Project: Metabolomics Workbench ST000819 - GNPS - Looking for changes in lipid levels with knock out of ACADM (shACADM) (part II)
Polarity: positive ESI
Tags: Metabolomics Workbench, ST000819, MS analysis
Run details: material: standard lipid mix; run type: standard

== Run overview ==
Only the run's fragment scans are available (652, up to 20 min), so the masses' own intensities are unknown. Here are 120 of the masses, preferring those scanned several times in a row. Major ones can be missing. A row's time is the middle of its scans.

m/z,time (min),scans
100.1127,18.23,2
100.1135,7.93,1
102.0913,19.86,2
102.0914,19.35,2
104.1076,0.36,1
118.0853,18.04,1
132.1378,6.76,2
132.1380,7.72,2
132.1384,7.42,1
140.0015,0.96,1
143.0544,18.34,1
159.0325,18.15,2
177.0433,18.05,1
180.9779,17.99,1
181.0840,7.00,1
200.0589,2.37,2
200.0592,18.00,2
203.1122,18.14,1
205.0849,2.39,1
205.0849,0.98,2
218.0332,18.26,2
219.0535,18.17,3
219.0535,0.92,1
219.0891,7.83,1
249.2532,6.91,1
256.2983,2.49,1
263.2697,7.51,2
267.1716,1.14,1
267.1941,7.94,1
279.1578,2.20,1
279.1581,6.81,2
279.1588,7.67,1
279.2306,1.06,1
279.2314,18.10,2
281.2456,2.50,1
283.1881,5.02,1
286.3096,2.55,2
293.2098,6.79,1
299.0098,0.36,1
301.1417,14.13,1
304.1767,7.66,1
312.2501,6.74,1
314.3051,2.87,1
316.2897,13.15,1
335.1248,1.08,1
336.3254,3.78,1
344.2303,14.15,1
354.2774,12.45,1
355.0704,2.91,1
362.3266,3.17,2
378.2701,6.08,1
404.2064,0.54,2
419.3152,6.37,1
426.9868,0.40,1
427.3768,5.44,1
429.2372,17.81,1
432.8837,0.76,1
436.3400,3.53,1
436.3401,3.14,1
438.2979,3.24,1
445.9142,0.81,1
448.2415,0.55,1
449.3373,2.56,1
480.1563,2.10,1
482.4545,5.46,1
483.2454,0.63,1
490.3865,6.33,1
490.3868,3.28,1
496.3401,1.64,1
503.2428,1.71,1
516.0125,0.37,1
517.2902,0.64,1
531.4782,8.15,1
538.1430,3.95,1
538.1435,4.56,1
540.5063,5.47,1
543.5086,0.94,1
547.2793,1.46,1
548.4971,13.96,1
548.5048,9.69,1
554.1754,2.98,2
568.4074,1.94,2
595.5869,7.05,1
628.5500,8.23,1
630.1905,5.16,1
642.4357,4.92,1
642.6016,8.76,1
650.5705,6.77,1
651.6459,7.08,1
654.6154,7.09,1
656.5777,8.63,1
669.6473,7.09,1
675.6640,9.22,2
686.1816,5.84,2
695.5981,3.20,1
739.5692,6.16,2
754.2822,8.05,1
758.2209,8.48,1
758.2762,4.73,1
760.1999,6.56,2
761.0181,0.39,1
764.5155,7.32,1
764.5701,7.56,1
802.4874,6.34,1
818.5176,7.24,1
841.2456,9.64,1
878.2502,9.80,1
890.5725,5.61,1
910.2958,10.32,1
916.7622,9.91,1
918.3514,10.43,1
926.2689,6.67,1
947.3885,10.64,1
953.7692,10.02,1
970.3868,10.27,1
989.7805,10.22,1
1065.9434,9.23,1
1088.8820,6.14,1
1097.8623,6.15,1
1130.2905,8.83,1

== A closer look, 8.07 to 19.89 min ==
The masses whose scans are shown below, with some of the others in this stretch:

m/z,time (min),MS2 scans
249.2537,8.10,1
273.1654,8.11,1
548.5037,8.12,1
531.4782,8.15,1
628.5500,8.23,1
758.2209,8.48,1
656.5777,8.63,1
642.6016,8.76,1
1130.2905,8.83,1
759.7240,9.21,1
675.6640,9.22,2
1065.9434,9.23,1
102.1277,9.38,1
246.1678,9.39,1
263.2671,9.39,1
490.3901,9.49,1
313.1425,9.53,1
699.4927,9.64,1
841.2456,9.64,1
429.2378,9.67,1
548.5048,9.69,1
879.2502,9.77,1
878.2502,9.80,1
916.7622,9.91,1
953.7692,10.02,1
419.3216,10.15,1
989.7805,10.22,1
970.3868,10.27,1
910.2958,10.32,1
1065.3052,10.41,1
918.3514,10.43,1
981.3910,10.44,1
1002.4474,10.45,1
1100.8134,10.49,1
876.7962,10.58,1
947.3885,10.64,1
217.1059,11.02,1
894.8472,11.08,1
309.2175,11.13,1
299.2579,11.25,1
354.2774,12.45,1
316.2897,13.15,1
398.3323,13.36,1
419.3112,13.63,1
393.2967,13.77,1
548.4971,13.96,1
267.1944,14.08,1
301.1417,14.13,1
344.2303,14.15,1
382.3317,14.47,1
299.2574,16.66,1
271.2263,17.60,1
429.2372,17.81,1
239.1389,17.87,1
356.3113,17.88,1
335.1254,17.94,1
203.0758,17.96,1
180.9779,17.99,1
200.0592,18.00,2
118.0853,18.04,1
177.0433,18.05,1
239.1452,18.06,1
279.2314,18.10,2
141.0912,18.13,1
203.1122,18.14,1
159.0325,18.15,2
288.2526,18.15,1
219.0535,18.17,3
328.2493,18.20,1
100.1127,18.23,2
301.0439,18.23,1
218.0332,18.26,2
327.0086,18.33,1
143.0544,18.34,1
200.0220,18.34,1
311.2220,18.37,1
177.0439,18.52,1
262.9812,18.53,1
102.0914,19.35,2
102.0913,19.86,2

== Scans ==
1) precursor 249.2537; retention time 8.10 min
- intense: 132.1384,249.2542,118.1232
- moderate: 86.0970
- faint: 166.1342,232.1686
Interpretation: Fragments with one fitting formula: 132.1384 C7H18NO+, 118.1232 C6H16NO+.

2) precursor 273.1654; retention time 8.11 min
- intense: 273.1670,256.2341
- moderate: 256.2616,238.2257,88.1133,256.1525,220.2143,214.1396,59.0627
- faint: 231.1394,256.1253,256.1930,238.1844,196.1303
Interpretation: No annotation.

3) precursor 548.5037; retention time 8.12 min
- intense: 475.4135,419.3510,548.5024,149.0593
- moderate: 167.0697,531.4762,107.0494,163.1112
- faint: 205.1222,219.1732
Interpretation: Likely Irganox 1076, CCCCCCCCCCCCCCCCCCOC(=O)CCc1cc(C(C)(C)C)c(O)c(C(C)(C)C)c1 or a close isomer (C35H62O3, [M+NH4]+). Class: Fatty Acyls.
Assigned peaks:
107.0494 = C7H7O+
149.0593 = C9H9O2+
163.1112 = C11H15O+
167.0697 = C9H11O3+
419.3510 = C27H47O3+
475.4135 = C31H55O3+
531.4762 = C35H63O3+
548.5024 = C35H66NO3+ precursor
Chance of each structure for C35H62O3 [M+NH4]+:
0.39 Irganox 1076, CCCCCCCCCCCCCCCCCCOC(=O)CCc1cc(C(C)(C)C)c(O)c(C(C)(C)C)c1
0.03 octadecyl 3-(2,3-ditert-butyl-4-hydroxyphenyl)propanoate, CCCCCCCCCCCCCCCCCCOC(=O)CCc1ccc(O)c(C(C)(C)C)c1C(C)(C)C
0.58 not listed

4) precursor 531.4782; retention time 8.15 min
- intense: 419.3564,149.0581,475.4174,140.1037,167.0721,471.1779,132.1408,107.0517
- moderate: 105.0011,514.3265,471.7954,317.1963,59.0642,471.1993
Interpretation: Elutes with scan 3, and the two masses fit one molecule, C35H62O3, as [M+NH4]+ there and [M+H]+ here. The ion is then C35H63O3+.

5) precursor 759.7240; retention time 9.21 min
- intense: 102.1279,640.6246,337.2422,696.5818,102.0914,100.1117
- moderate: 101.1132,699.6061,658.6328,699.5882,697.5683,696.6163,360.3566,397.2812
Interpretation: Fragments with one fitting formula: 102.1279 C6H16N+, 102.0914 C5H12NO+, 100.1117 C6H14N+.

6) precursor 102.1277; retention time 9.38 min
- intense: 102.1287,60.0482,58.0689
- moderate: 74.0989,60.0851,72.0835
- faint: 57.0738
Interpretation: Tentative composition C6H16N+. Some main peaks are unassigned, so the spectrum may be mixed.

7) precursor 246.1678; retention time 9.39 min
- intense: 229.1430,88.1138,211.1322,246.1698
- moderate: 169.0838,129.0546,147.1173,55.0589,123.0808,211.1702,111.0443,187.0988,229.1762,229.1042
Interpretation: Unassigned.

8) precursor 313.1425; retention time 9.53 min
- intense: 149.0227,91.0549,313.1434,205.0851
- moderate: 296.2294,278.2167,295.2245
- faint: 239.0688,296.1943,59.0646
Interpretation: Tentative composition C19H21O4+. The call may need more than this one scan.
Assigned peaks:
91.0549 = C7H7+
149.0227 = C8H5O3+
205.0851 = C12H13O3+
239.0688 = C15H11O3+
313.1434 = C19H21O4+ precursor
Chance of each structure for C19H20O4 [M+H]+:
0.40 Benzyl butyl phthalate, CCCCOC(=O)c1ccccc1C(=O)OCc1ccccc1
0.60 not listed

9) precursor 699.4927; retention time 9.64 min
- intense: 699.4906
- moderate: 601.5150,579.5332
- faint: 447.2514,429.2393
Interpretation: C37H73NaO8P+; most likely C37H73O8P as [M+Na]+. No structure assigned. Class: Glycerophospholipids.
Assigned peaks:
447.2514 = C22H40O7P+
579.5332 = C35H72NaO4+
601.5150 = C37H70NaO4+
699.4906 = C37H73NaO8P+ precursor

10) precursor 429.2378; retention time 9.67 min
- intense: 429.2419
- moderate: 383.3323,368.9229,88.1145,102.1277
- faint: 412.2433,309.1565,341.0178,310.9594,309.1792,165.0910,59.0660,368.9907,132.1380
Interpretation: Fragments with one fitting formula: 132.1380 C7H18NO+, 102.1277 C6H16N+.

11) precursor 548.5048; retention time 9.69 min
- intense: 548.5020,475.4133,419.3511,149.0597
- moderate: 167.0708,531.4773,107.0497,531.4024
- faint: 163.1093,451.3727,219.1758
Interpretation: Likely Irganox 1076, CCCCCCCCCCCCCCCCCCOC(=O)CCc1cc(C(C)(C)C)c(O)c(C(C)(C)C)c1 or a close isomer (C35H62O3, [M+NH4]+). Class: Fatty Acyls.
Assigned peaks:
107.0497 = C7H7O+
149.0597 = C9H9O2+
167.0708 = C9H11O3+
419.3511 = C27H47O3+
475.4133 = C31H55O3+
531.4773 = C35H63O3+
548.5020 = C35H66NO3+ precursor
Chance of each structure for C35H62O3 [M+NH4]+:
0.39 Irganox 1076, CCCCCCCCCCCCCCCCCCOC(=O)CCc1cc(C(C)(C)C)c(O)c(C(C)(C)C)c1
0.03 octadecyl 3-(2,3-ditert-butyl-4-hydroxyphenyl)propanoate, CCCCCCCCCCCCCCCCCCOC(=O)CCc1ccc(O)c(C(C)(C)C)c1C(C)(C)C
0.58 not listed

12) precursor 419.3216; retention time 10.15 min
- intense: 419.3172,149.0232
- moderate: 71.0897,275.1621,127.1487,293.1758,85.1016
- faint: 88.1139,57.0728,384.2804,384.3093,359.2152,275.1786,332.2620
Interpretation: Fragments with one fitting formula: 127.1487 C9H19+, 85.1016 C6H13+.

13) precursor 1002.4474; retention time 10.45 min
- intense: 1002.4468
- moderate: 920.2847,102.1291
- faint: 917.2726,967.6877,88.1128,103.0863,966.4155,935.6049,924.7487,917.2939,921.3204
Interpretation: Fragments with one fitting formula: 103.0863 C4H11N2O+, 88.1128 C5H14N+.

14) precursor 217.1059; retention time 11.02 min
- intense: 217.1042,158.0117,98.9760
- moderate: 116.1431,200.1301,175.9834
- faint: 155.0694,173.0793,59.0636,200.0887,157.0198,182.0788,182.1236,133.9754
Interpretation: No annotation.

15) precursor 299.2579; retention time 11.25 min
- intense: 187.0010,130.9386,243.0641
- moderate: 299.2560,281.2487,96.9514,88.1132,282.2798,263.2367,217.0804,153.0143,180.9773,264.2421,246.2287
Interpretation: Tentative composition C18H35O3+. The call may need more than this one scan. Some main peaks are unassigned, so the spectrum may be mixed.

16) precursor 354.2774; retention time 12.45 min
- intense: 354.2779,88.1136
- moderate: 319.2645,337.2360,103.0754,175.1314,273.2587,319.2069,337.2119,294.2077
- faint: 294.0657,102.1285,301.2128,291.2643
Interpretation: Fragments with one fitting formula: 103.0754 C5H11O2+.

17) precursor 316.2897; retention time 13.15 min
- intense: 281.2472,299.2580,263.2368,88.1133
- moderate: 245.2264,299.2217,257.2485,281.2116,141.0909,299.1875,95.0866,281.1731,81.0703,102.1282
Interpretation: Fragments with one fitting formula: 102.1282 C6H16N+, 81.0703 C6H9+.

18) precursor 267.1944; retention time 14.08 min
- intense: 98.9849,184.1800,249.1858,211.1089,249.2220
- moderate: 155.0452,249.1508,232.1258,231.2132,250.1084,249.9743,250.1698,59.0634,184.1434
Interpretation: No annotation.

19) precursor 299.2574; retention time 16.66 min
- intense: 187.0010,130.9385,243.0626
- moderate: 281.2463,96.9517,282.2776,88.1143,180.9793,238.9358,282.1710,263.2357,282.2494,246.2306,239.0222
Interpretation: Tentative composition C18H35O3+. The call may need more than this one scan. Some main peaks are unassigned, so the spectrum may be mixed.

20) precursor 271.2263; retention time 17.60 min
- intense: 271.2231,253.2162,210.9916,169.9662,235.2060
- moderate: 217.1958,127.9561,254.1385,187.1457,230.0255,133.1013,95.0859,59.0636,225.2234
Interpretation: Mass differences fit H2O to 253.2162, 2 H2O to 235.2060, 3 H2O to 217.1958. Fragments with one fitting formula: 95.0859 C7H11+.

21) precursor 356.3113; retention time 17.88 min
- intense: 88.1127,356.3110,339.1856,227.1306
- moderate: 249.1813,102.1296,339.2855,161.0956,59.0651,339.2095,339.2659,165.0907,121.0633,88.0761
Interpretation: Mass differences fit NH3 to 339.2855. Fragments with one fitting formula: 88.1127 C5H14N+, 88.0761 C4H10NO+.

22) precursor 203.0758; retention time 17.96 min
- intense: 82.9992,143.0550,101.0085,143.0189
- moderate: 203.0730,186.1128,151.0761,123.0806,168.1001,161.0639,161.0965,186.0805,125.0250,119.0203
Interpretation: Mass differences fit C2H4O2 to 143.0550.

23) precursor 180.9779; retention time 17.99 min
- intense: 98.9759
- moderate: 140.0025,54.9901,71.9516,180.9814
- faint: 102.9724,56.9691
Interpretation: Likely inorganic or metal-containing ion.

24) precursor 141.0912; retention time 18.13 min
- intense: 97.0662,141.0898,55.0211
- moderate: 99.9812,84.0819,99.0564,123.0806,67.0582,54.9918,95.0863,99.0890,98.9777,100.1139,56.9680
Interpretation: Mass differences fit H2O to 123.0806, CH2O2 to 95.0863. Fragments with one fitting formula: 123.0806 C8H11O+.

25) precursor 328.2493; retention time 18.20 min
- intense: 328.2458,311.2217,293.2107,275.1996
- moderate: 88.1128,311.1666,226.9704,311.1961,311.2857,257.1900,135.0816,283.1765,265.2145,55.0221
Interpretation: Tentative composition C18H34NO4+.
Assigned peaks:
257.1900 = C18H25O+
265.2145 = C17H29O2+
275.1996 = C18H27O2+
293.2107 = C18H29O3+
311.2217 = C18H31O4+
328.2458 = C18H34NO4+ precursor

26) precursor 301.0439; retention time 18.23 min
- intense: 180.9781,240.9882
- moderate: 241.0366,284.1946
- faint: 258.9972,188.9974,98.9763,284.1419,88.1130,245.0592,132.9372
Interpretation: Likely inorganic or metal-containing ion.

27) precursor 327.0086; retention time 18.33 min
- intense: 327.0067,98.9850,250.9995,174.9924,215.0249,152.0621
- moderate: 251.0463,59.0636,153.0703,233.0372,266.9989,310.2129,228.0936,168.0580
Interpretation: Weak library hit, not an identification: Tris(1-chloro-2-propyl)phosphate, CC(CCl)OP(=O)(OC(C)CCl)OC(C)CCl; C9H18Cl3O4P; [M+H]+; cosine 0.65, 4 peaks.

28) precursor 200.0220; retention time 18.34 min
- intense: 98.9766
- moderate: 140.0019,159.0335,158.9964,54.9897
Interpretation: Reads as calcium adduct ion (CaC6H10NO4+).

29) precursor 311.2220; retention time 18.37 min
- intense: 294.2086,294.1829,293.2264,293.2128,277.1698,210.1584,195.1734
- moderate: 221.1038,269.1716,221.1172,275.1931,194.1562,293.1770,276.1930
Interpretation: Tentative composition C18H31O4+. The call may need more than this one scan.

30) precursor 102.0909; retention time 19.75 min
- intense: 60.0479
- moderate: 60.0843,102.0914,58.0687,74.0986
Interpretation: Tentative composition C5H12NO+.

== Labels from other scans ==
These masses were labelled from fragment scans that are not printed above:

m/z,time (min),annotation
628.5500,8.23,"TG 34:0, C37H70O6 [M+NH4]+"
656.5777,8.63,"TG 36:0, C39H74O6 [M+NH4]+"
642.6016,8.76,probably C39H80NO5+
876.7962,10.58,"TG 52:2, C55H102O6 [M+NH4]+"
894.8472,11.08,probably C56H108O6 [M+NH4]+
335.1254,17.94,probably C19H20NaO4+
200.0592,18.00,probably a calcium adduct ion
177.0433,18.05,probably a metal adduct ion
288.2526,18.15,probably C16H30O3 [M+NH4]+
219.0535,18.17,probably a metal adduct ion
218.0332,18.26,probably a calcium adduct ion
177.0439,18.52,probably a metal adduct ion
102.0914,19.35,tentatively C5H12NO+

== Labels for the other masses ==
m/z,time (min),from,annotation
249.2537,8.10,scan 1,unknown
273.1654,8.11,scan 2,unknown
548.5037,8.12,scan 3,"likely Irganox 1076 or an isomer, C35H62O3 [M+NH4]+, usually a lab contaminant"
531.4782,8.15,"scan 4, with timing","probably [M+H]+ of the molecule that gives 548.5037 (likely Irganox 1076 or an isomer), usually a lab contaminant"
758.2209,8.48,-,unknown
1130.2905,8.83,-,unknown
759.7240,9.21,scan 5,unknown
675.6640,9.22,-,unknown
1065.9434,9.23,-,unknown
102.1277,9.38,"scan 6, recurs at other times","tentatively C6H16N+ (the spectrum may be mixed) (perhaps background, or a peak's tail)"
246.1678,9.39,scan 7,unknown
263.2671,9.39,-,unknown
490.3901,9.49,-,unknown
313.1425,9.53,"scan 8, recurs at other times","tentatively C19H21O4+ (perhaps background, or a peak's tail)"
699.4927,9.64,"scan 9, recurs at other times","probably C37H73O8P [M+Na]+ (perhaps background, or a peak's tail)"
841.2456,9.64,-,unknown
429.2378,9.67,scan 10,unknown
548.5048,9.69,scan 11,"likely Irganox 1076 or an isomer, C35H62O3 [M+NH4]+, usually a lab contaminant"
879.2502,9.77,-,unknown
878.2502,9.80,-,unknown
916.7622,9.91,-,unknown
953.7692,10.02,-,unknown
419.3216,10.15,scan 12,unknown
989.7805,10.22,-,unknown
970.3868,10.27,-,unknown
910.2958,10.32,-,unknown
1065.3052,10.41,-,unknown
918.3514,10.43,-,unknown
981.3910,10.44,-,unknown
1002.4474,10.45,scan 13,unknown
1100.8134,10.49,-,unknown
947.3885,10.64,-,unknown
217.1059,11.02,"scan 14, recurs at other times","unknown (perhaps background, or a peak's tail)"
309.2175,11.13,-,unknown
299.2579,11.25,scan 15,tentatively C18H35O3+ (the spectrum may be mixed)
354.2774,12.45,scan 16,unknown
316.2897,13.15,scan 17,unknown
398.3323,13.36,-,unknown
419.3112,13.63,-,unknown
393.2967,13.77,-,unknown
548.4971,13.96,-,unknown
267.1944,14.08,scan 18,unknown
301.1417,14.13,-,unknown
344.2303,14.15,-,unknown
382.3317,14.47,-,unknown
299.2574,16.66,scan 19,tentatively C18H35O3+ (the spectrum may be mixed)
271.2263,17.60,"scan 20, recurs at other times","unknown (perhaps background, or a peak's tail)"
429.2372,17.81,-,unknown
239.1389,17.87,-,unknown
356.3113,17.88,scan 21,unknown
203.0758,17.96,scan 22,unknown
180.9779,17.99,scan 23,probably an inorganic or metal-containing ion
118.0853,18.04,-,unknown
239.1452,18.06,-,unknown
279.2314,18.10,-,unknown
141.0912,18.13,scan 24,unknown
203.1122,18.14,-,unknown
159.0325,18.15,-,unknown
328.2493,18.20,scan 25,tentatively C18H34NO4+
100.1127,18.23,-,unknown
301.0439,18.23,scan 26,probably an inorganic or metal-containing ion
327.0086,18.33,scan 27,unknown
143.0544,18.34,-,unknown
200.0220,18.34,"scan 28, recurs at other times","probably a calcium adduct ion (perhaps background, or a peak's tail)"
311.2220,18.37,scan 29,tentatively C18H31O4+
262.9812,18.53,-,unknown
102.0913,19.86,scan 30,tentatively C5H12NO+

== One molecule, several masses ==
- At 8.12 min, 2 masses probably come from one molecule, likely Irganox 1076 or an isomer (C35H62O3), usually a lab contaminant: 548.5037 [M+NH4]+ and 531.4782 [M+H]+.